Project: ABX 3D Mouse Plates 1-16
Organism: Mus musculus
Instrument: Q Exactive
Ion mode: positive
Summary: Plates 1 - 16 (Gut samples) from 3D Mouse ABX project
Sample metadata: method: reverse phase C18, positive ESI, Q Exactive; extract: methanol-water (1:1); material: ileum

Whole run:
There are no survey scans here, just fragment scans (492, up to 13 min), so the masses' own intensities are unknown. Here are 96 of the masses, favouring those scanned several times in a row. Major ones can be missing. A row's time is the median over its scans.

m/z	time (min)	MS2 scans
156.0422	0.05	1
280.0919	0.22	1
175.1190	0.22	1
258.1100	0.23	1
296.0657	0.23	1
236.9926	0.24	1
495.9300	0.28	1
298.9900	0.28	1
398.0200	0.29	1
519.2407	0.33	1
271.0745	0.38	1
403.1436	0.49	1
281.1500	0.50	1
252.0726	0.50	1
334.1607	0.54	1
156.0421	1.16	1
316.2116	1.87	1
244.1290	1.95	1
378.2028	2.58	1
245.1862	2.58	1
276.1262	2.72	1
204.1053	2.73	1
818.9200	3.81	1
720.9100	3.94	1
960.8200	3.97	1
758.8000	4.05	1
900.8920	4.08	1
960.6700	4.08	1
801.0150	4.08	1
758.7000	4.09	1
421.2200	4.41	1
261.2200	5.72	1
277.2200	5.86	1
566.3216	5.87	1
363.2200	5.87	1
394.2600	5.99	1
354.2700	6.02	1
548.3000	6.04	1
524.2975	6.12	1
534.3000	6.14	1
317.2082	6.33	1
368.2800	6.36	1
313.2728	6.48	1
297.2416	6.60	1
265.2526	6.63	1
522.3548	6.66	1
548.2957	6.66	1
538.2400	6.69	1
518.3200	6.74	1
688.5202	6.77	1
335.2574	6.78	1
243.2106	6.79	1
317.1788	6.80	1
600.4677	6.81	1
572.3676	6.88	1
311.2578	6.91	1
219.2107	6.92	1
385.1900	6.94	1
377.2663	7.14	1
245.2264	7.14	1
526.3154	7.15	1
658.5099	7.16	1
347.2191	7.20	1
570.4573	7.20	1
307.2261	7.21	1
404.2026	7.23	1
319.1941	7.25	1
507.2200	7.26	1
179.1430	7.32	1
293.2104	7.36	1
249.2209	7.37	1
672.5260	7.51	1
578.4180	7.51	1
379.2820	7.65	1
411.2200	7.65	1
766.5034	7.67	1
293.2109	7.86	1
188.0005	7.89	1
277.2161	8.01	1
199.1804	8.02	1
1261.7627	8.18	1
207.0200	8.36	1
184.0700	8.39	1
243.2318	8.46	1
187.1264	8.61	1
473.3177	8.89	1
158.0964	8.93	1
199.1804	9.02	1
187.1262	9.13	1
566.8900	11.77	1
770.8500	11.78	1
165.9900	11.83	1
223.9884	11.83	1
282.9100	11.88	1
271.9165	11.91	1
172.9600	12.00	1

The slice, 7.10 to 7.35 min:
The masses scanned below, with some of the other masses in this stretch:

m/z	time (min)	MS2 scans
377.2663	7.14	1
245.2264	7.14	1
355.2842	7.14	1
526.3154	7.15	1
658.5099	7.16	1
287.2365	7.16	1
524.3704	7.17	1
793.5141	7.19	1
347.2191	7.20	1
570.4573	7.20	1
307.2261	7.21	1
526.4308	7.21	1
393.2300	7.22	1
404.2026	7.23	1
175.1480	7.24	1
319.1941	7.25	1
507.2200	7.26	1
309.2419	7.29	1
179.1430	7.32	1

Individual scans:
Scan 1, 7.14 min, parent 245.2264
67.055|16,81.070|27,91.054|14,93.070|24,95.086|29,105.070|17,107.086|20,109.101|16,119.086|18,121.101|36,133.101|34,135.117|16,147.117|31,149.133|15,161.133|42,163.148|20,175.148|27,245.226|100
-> Composition C18H29+; not identified further.

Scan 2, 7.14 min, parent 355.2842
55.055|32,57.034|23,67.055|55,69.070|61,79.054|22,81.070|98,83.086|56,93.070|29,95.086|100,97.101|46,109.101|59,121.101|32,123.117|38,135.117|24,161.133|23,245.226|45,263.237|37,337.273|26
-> Ion C21H39O4+, likely [M+H]+ of C21H38O4; structure open. Likely class: Fatty Acyls.

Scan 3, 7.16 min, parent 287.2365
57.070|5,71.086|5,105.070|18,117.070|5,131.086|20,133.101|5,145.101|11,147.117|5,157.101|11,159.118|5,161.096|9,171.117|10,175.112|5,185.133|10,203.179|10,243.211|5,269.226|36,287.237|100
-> Composition C20H31O+; not identified further.

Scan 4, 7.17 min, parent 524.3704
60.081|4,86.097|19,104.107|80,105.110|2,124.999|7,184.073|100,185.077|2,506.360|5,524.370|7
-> Lipid: LPC 18:0 (C26H54NO7P, [M+H]+).

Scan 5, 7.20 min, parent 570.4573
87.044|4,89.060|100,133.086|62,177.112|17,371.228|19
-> Ion C29H64NO9+, likely [M+NH4]+ of C29H60O9; structure open.
Candidates for C29H60O9 [M+NH4]+, with the chance of each: CCCCCCCCCCCC(C)OCCOCCOCCOCCOCCOCCOCCOCCO: 0.26 | CCCCCCCCCCCCCOCCOCCOCCOCCOCCOCCOCCOCCO: 0.14 | CCCCCCCCCCC(CC)OCCOCCOCCOCCOCCOCCOCCOCCO (in silico): 0.04 | CCCCCCC(CCCCCC)OCCOCCOCCOCCOCCOCCOCCOCCO (in silico): 0.03 | not listed: 0.53

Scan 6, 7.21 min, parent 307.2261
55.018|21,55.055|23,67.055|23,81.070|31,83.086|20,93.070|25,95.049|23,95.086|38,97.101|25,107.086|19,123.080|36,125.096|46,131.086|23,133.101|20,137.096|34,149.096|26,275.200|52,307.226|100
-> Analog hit: FA 18:3;O2 | [M+H-H2O]+ | delta +14.0157 | +CH2. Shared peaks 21, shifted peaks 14. That gives C19H31O3+. Likely change: one more CH2 (methylated form or homolog). The link is tentative.

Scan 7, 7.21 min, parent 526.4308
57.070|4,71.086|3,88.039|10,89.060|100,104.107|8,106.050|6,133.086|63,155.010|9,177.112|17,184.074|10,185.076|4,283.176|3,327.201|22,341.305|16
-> Ion C27H60NO8+, likely [M+NH4]+ of C27H56O8; structure open.
Candidates for C27H56O8 [M+NH4]+, with the chance of each: CCCCCCCCCCCCCOCCOCCOCCOCCOCCOCCOCCO: 0.19 | CCCCCCCCCCCC(C)OCCOCCOCCOCCOCCOCCOCCO (in silico): 0.10 | not listed: 0.71

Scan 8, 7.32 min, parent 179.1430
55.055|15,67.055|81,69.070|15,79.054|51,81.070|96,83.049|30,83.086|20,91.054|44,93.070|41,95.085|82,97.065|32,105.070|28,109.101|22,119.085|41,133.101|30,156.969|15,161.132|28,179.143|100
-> Composition C12H19O+; not identified further. Possibly formed in the source.

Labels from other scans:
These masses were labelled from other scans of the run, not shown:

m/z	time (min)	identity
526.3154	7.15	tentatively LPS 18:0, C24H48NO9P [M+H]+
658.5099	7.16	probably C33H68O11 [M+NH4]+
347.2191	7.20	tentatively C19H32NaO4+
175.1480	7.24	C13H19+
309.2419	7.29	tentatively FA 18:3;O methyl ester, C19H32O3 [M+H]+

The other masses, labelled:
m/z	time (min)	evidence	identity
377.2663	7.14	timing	probably [M+Na]+ of the molecule that gives 355.2842 (C21H38O4)
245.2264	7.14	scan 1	C18H29+
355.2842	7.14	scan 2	probably C21H38O4 [M+H]+
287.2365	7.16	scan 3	C20H31O+
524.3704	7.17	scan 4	LPC 18:0, C26H54NO7P [M+H]+
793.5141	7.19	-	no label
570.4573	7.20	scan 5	probably C29H60O9 [M+NH4]+
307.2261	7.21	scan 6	C19H31O3+
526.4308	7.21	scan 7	probably C27H56O8 [M+NH4]+
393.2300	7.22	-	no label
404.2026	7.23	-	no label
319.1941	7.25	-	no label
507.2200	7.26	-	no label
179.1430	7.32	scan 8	C12H19O+

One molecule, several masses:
- At 7.14 min, 2 masses probably come from one molecule, C21H38O4: 355.2842 [M+H]+ and 377.2663 [M+Na]+.